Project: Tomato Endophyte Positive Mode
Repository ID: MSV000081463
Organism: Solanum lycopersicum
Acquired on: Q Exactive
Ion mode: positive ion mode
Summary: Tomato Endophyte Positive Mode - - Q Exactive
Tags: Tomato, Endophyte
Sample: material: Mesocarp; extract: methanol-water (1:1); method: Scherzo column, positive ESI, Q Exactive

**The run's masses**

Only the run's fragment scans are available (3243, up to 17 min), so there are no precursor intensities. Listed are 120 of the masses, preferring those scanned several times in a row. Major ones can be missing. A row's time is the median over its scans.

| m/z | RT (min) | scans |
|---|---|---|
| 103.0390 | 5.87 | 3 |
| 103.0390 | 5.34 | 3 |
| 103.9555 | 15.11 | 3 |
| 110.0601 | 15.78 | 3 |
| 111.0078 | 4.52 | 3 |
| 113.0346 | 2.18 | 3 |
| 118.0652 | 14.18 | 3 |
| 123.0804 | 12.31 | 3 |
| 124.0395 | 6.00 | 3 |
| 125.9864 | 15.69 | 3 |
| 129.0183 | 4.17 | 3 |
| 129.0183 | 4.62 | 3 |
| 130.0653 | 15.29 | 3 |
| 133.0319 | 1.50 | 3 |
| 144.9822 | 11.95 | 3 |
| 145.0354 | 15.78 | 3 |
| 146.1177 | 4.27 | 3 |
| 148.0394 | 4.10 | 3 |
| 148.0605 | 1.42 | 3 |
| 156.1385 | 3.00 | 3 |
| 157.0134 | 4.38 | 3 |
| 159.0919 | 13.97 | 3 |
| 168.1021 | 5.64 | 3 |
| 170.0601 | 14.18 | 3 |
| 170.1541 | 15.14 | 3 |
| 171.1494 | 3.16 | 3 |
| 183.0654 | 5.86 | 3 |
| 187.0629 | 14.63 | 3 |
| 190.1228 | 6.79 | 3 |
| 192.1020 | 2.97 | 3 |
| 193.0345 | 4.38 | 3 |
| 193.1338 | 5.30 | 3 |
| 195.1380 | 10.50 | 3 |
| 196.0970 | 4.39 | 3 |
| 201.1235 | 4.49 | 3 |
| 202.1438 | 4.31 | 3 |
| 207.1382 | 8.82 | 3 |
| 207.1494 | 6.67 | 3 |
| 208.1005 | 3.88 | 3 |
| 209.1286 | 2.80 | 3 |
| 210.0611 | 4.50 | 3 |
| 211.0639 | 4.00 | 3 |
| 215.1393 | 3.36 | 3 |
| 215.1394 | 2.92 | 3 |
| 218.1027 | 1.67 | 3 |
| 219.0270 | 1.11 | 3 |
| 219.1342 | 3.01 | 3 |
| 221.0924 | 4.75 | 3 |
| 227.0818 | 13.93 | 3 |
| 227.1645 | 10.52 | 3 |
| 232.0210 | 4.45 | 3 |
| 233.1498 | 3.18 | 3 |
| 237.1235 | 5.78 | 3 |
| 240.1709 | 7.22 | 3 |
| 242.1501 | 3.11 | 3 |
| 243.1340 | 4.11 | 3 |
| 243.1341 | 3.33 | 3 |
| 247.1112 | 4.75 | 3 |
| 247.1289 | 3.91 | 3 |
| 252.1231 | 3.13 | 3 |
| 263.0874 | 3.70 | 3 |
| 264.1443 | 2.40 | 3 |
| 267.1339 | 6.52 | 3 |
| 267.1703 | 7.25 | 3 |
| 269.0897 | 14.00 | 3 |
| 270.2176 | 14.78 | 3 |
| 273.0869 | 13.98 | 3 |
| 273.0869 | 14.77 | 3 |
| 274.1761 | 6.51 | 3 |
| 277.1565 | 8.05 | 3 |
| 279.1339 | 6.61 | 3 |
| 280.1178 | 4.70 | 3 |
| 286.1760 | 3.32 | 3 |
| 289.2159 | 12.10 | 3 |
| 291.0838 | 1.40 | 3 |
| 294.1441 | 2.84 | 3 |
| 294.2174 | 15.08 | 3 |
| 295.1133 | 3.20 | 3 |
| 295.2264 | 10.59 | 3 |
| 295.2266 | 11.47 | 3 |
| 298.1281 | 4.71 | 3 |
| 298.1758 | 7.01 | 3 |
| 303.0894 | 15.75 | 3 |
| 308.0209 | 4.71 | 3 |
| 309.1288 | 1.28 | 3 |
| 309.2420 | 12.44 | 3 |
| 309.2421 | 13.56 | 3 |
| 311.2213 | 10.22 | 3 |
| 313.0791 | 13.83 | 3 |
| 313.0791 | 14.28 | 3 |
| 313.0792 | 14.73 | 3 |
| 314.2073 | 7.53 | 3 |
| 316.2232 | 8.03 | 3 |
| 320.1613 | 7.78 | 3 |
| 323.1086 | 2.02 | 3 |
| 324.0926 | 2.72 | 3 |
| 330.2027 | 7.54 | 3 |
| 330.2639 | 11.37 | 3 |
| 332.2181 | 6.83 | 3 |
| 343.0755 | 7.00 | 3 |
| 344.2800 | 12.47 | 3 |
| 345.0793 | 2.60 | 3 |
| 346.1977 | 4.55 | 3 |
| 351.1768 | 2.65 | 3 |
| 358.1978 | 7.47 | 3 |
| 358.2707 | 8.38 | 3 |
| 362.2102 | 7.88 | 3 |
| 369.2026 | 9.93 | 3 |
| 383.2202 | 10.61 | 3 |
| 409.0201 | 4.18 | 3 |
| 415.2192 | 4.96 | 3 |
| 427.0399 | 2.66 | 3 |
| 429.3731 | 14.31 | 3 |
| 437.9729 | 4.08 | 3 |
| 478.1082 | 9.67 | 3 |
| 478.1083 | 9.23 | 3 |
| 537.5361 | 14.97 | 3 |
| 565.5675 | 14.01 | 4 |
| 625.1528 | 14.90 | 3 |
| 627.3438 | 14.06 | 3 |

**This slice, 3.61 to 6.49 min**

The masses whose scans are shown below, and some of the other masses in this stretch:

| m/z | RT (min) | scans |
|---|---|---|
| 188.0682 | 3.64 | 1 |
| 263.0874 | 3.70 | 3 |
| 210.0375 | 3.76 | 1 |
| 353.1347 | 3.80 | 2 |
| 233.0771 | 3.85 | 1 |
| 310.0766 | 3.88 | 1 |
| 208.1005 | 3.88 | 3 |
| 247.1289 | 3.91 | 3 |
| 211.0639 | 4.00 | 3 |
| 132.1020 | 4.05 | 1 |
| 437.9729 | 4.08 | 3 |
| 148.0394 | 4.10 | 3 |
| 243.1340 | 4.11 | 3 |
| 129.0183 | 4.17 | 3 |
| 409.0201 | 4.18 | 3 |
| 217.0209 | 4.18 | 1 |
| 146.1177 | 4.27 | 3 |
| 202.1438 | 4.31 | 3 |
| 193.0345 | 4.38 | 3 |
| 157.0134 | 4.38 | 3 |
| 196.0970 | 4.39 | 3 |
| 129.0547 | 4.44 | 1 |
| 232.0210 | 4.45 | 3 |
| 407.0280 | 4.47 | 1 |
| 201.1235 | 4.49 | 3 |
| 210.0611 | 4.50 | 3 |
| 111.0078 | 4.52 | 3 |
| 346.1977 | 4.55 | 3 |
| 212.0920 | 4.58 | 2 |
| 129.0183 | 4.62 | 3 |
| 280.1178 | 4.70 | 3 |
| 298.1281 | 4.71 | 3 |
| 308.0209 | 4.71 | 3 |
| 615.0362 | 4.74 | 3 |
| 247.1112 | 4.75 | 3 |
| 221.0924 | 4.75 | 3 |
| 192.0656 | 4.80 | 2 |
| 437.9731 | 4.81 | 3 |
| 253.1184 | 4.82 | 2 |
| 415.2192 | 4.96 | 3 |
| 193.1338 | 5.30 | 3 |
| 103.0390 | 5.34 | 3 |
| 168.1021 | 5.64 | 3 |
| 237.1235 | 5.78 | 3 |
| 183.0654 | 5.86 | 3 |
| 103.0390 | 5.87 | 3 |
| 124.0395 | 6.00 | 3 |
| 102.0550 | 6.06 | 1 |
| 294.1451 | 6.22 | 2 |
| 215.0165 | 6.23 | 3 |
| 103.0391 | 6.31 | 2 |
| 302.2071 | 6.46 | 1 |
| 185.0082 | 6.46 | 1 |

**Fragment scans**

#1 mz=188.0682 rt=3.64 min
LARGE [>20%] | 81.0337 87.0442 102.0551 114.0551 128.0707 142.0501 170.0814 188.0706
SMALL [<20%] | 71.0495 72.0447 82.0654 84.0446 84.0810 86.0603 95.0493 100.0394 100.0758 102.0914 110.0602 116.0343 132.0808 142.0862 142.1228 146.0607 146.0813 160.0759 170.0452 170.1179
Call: Composition C9H11NNaO2+; not identified further. Another ion of the same compound would help confirm this.
Annotated peaks:
- 188.0706 C9H11NNaO2+ (precursor)
- 146.0607 C9H8NO+
- 128.0707 C6H10NO2+
- 114.0551 C5H8NO2+
- 110.0602 C6H8NO+
- 102.0551 C4H8NO2+
- 100.0758 C5H10NO+
- 100.0394 C4H6NO2+
- 95.0493 C6H7O+
- 87.0442 C4H7O2+
- 86.0603 C4H8NO+
- 84.0810 C5H10N+
- 84.0446 C4H6NO+
- 82.0654 C5H8N+
- 81.0337 C5H5O+
- 72.0447 C3H6NO+
- 71.0495 C4H7O+

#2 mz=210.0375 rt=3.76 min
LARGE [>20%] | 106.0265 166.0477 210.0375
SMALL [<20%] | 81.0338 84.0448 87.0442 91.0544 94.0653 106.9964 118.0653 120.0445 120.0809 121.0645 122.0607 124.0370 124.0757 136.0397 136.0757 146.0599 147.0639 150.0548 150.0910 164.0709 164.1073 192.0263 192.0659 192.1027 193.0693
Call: Likely formula C7H9NO5 ([M+Na]+, ion C7H9NNaO5+).
Annotated peaks:
- 210.0375 C7H9NNaO5+ (precursor)
- 192.0263 C7H7NNaO4+
- 166.0477 C6H9NNaO3+
- 136.0397 C7H6NO2+
- 124.0370 C4H7NNaO2+
- 106.0265 C4H5NNaO+
- 87.0442 C4H7O2+
- 84.0448 C4H6NO+
- 81.0338 C5H5O+

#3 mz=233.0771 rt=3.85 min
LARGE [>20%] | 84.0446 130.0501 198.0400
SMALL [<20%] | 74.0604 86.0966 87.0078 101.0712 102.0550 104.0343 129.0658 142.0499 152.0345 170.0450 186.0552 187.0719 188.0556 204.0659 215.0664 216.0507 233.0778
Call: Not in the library, but it fragments like Aceglutamide (CC(=O)NC(CCC(N)=O)C(=O)O) offset by +43.9898 = +CO2. Formula C8H12N2O6, [M+H]+. The scaffold is a hypothesis.
Annotated peaks:
- 233.0778 C8H13N2O6+ (precursor)
- 216.0507 C8H10NO6+
- 215.0664 C8H11N2O5+
- 188.0556 C7H10NO5+
- 187.0719 C7H11N2O4+
- 130.0501 C5H8NO3+
- 129.0658 C5H9N2O2+
- 104.0343 C3H6NO3+
- 102.0550 C4H8NO2+
- 101.0712 C4H9N2O+
- 84.0446 C4H6NO+

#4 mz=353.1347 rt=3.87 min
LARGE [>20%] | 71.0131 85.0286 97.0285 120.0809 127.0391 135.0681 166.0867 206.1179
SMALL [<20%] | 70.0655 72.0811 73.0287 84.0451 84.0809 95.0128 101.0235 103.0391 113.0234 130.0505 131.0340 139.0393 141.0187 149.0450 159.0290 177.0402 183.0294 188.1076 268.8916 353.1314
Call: Tentative composition C16H21N2O7+.
Annotated peaks:
- 353.1314 C16H21N2O7+ (precursor)
- 206.1179 C12H16NO2+
- 188.1076 C12H14NO+
- 183.0294 C8H7O5+
- 166.0867 C9H12NO2+
- 141.0187 C6H5O4+
- 139.0393 C7H7O3+
- 135.0681 C8H9NO+•
- 127.0391 C6H7O3+
- 120.0809 C8H10N+
- 113.0234 C5H5O3+
- 103.0391 C4H7O3+
- 101.0235 C4H5O3+
- 97.0285 C5H5O2+
- 85.0286 C4H5O2+
- 84.0451 C4H6NO+
- 73.0287 C3H5O2+
- 71.0131 C3H3O2+

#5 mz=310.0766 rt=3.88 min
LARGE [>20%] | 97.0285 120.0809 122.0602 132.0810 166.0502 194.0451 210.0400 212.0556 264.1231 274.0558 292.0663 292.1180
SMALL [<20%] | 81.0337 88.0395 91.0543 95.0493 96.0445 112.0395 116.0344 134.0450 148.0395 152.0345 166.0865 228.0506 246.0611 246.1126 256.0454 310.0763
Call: Tentative composition C10H16NO10+.
Annotated peaks:
- 310.0763 C10H16NO10+ (precursor)
- 292.0663 C10H14NO9+
- 274.0558 C10H12NO8+
- 256.0454 C10H10NO7+
- 246.0611 C9H12NO7+
- 228.0506 C9H10NO6+
- 212.0556 C9H10NO5+
- 210.0400 C9H8NO5+
- 194.0451 C9H8NO4+
- 166.0502 C8H8NO3+
- 152.0345 C7H6NO3+
- 148.0395 C8H6NO2+
- 134.0450 C4H8NO4+
- 122.0602 C7H8NO+
- 120.0809 C8H10N+
- 116.0344 C4H6NO3+
- 112.0395 C5H6NO2+
- 97.0285 C5H5O2+
- 96.0445 C5H6NO+
- 95.0493 C6H7O+
- 91.0543 C7H7+
- 88.0395 C3H6NO2+
- 81.0337 C5H5O+

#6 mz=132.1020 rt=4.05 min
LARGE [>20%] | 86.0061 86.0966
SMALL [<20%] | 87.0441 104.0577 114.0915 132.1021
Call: Likely formula C6H13NO2 ([M+H]+, ion C6H14NO2+). Much of the strong signal is not assigned to this ion.

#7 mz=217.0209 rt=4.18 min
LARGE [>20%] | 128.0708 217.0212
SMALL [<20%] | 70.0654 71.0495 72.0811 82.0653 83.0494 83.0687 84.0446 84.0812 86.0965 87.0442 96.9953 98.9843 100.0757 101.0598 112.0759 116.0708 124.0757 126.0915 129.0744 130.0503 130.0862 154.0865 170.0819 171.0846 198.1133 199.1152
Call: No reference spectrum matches. No confident formula.

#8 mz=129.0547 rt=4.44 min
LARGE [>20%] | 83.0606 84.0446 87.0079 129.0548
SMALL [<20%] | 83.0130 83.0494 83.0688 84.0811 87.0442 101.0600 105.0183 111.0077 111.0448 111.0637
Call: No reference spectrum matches. No confident formula. Precursor loses H2O to 111.0448, CO to 101.0600, C3H6 to 87.0079, CH2O2 to 83.0494. Fragments with one fitting formula: 111.0448 C6H7O2+, 101.0600 C5H9O2+, 87.0442 C4H7O2+, 87.0079 C3H3O3+, 84.0446 C4H6NO+, 83.0606 C4H7N2+, 83.0494 C5H7O+. Often a marker: 84.0446 (glutamate or glutamine fragment); isomers are possible.

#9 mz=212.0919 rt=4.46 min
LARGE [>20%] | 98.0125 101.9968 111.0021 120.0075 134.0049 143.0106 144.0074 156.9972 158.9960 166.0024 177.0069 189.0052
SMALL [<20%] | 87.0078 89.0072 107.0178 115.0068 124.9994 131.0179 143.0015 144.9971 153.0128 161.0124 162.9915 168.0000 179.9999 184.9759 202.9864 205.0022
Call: Composition C10H14NO4+; not identified further. A better scan would help confirm this. Much of the strong signal is not assigned to this ion.

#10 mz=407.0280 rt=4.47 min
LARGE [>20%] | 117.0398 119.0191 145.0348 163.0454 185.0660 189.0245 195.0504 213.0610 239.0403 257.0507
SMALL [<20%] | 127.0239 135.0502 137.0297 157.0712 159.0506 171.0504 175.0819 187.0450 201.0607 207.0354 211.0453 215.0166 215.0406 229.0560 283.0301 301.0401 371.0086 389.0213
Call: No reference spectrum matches. No confident formula.

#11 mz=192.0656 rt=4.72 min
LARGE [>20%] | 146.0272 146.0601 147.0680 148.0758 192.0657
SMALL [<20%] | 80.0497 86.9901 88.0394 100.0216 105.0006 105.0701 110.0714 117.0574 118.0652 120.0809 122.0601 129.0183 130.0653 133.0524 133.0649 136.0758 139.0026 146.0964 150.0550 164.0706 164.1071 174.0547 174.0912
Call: Composition C10H10NO3+; not identified further.
Annotated peaks:
- 192.0657 C10H10NO3+ (precursor)
- 174.0547 C10H8NO2+
- 164.0706 C9H10NO2+
- 150.0550 C8H8NO2+
- 148.0758 C9H10NO+
- 147.0680 C9H9NO+•
- 146.0601 C9H8NO+
- 136.0758 C8H10NO+
- 133.0649 C9H9O+
- 130.0653 C9H8N+
- 122.0601 C7H8NO+
- 120.0809 C8H10N+
- 118.0652 C8H8N+
- 88.0394 C3H6NO2+

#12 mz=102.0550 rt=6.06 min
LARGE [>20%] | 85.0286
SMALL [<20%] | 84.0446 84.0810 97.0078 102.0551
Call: Likely formula C4H7NO2 ([M+H]+, ion C4H8NO2+).
Annotated peaks:
- 102.0551 C4H8NO2+ (precursor)
- 85.0286 C4H5O2+
- 84.0446 C4H6NO+
Chance of each structure for C4H7NO2 [M+H]+:
- 0.08 Acetoacetamide, CC(=O)CC(N)=O
- 0.06 4-aminobut-2-enoic acid, NCC=CC(=O)O
- 0.04 5-aminooxolan-2-one, NC1CCC(=O)O1
- 0.04 O=C1CCC(O)N1
- 0.03 4-oxobutanamide, NC(=O)CCC=O
- 0.75 something else

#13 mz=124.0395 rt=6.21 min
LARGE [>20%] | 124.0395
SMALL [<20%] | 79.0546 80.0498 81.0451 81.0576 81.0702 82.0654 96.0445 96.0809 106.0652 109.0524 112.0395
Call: Likely formula C6H5NO2 ([M+H]+, ion C6H6NO2+). Likely class: Pyridines and derivatives. A better scan would help confirm this.
Annotated peaks:
- 124.0395 C6H6NO2+ (precursor)
- 96.0445 C5H6NO+
- 80.0498 C5H6N+
Chance of each structure for C6H5NO2 [M+H]+:
- 0.43 nicotinic acid, O=C(O)c1cccnc1
- 0.03 Isonicotinic acid, O=C(O)c1ccncc1
- 0.54 something else

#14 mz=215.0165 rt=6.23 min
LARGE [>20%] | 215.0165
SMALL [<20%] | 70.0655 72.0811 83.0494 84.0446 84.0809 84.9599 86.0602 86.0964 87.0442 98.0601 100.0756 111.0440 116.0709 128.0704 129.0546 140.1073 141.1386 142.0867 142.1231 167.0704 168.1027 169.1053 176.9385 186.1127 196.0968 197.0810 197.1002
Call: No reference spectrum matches. No confident formula. Fragments with one fitting formula: 87.0442 C4H7O2+.

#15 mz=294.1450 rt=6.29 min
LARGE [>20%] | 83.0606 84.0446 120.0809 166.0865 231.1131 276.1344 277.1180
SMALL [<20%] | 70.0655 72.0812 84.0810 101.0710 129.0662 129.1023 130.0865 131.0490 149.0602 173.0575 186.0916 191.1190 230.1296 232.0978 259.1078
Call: Tentatively Gln-Phe, NC(=O)CCC(N)C(=O)NC(Cc1ccccc1)C(=O)O or a related isomer (C14H19N3O4, [M+H]+). Likely class: Carboxylic acids and derivatives.
Annotated peaks:
- 277.1180 C14H17N2O4+
- 276.1344 C14H18N3O3+
- 231.1131 C13H15N2O2+
- 230.1296 C13H16N3O+
- 186.0916 C12H12NO+
- 166.0865 C9H12NO2+
- 120.0809 C8H10N+
- 101.0710 C4H9N2O+
- 84.0810 C5H10N+
- 84.0446 C4H6NO+
- 83.0606 C4H7N2+

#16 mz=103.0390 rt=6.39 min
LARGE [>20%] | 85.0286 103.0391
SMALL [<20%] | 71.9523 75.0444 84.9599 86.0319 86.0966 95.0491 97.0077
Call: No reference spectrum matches. No confident formula. Precursor loses H2O to 85.0286. Fragments with one fitting formula: 85.0286 C4H5O2+, 75.0444 C3H7O2+.

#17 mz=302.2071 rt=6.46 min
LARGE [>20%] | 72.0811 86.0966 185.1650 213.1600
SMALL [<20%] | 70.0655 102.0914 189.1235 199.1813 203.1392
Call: Tentatively Ile-Val-Ala, CCC(C)C(N)C(=O)NC(C(=O)NC(C)C(=O)O)C(C)C or a related isomer (C14H27N3O4, [M+H]+). Likely class: Polypeptides.
Annotated peaks:
- 213.1600 C11H21N2O2+
- 189.1235 C8H17N2O3+
- 185.1650 C10H21N2O+
- 86.0966 C5H12N+
- 72.0811 C4H10N+
Chance of each structure for C14H27N3O4 [M+H]+:
- 0.12 Ile-Val-Ala, CCC(C)C(N)C(=O)NC(C(=O)NC(C)C(=O)O)C(C)C
- 0.04 Val-Ile-Ala, CCC(C)C(NC(=O)C(N)C(C)C)C(=O)NC(C)C(=O)O
- 0.03 Leu-Val-Ala, CC(C)CC(N)C(=O)NC(C(=O)NC(C)C(=O)O)C(C)C
- 0.81 something else

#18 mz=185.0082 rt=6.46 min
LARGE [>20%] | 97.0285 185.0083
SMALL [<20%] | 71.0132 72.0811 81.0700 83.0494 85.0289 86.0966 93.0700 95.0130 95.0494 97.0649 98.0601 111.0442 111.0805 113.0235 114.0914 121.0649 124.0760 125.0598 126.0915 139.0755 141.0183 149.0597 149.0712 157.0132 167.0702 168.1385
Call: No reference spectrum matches. No confident formula. Precursor loses CO2 to 141.0183. Fragments with one fitting formula: 113.0235 C5H5O3+, 97.0285 C5H5O2+, 95.0130 C5H3O2+, 71.0132 C3H3O2+.

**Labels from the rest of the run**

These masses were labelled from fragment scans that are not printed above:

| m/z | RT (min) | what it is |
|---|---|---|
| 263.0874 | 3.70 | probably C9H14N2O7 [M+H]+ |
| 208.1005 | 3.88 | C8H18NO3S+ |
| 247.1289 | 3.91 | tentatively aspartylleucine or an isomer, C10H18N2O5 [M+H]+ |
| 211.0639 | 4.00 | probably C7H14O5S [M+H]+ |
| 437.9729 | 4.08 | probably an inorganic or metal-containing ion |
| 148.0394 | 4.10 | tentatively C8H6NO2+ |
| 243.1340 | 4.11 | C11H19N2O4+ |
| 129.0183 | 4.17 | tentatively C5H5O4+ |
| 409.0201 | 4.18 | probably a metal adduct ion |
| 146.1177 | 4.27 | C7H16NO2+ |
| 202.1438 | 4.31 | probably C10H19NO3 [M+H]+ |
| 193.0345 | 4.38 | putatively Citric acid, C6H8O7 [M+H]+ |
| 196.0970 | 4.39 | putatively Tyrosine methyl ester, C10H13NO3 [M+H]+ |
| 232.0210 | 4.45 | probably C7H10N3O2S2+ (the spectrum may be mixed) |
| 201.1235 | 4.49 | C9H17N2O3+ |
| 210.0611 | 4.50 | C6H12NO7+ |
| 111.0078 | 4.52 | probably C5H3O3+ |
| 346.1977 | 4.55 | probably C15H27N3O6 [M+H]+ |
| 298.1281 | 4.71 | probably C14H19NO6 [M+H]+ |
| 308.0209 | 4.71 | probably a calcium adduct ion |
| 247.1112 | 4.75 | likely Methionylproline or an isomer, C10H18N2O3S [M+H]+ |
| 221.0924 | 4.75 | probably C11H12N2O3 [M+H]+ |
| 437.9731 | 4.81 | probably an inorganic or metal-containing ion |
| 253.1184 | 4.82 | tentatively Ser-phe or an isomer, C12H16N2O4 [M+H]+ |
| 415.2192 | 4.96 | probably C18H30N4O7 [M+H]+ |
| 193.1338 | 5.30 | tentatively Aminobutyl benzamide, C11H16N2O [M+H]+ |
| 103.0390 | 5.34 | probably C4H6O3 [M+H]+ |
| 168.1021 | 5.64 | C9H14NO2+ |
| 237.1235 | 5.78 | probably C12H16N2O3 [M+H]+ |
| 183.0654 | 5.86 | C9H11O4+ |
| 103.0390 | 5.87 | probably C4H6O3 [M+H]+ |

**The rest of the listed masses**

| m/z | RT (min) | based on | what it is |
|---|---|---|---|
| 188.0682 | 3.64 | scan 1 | probably C9H11NNaO2+ |
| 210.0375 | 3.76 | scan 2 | probably C7H9NO5 [M+Na]+ |
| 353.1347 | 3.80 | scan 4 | tentatively C16H21N2O7+ |
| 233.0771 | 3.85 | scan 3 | probably C8H12N2O6 [M+H]+ |
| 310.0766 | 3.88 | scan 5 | tentatively C10H16NO10+ |
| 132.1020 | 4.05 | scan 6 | probably C6H13NO2 [M+H]+ (the spectrum may be mixed) |
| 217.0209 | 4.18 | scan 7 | no label |
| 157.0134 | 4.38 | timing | probably [M+H-2H2O]+ of the molecule that gives 193.0345 (putatively Citric acid) |
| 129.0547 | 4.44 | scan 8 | no label |
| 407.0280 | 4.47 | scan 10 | no label |
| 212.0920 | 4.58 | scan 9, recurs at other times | probably C10H14NO4+ (the spectrum may be mixed) (perhaps background, or a peak's tail) |
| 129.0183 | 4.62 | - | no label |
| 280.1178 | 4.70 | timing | probably [M+H-H2O]+ of the molecule that gives 298.1281 (C14H19NO6) |
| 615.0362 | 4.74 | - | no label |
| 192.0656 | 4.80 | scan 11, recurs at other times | C10H10NO3+ (perhaps background, or a peak's tail) |
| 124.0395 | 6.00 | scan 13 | probably C6H5NO2 [M+H]+ |
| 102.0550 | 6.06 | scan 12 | probably C4H7NO2 [M+H]+ |
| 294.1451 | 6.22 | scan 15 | tentatively Gln-Phe or an isomer, C14H19N3O4 [M+H]+ |
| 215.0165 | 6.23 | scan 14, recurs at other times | no label (perhaps background, or a peak's tail) |
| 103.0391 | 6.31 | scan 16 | no label |
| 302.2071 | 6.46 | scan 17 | tentatively Ile-Val-Ala or an isomer, C14H27N3O4 [M+H]+ |
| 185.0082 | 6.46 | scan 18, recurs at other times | no label (perhaps background, or a peak's tail) |

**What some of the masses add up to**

- At 4.38 min, 2 masses probably come from one molecule, putatively Citric acid (C6H8O7): 193.0345 [M+H]+ and 157.0134 [M+H-2H2O]+.
- At 4.71 min, 2 masses probably come from one molecule, C14H19NO6: 298.1281 [M+H]+ and 280.1178 [M+H-H2O]+.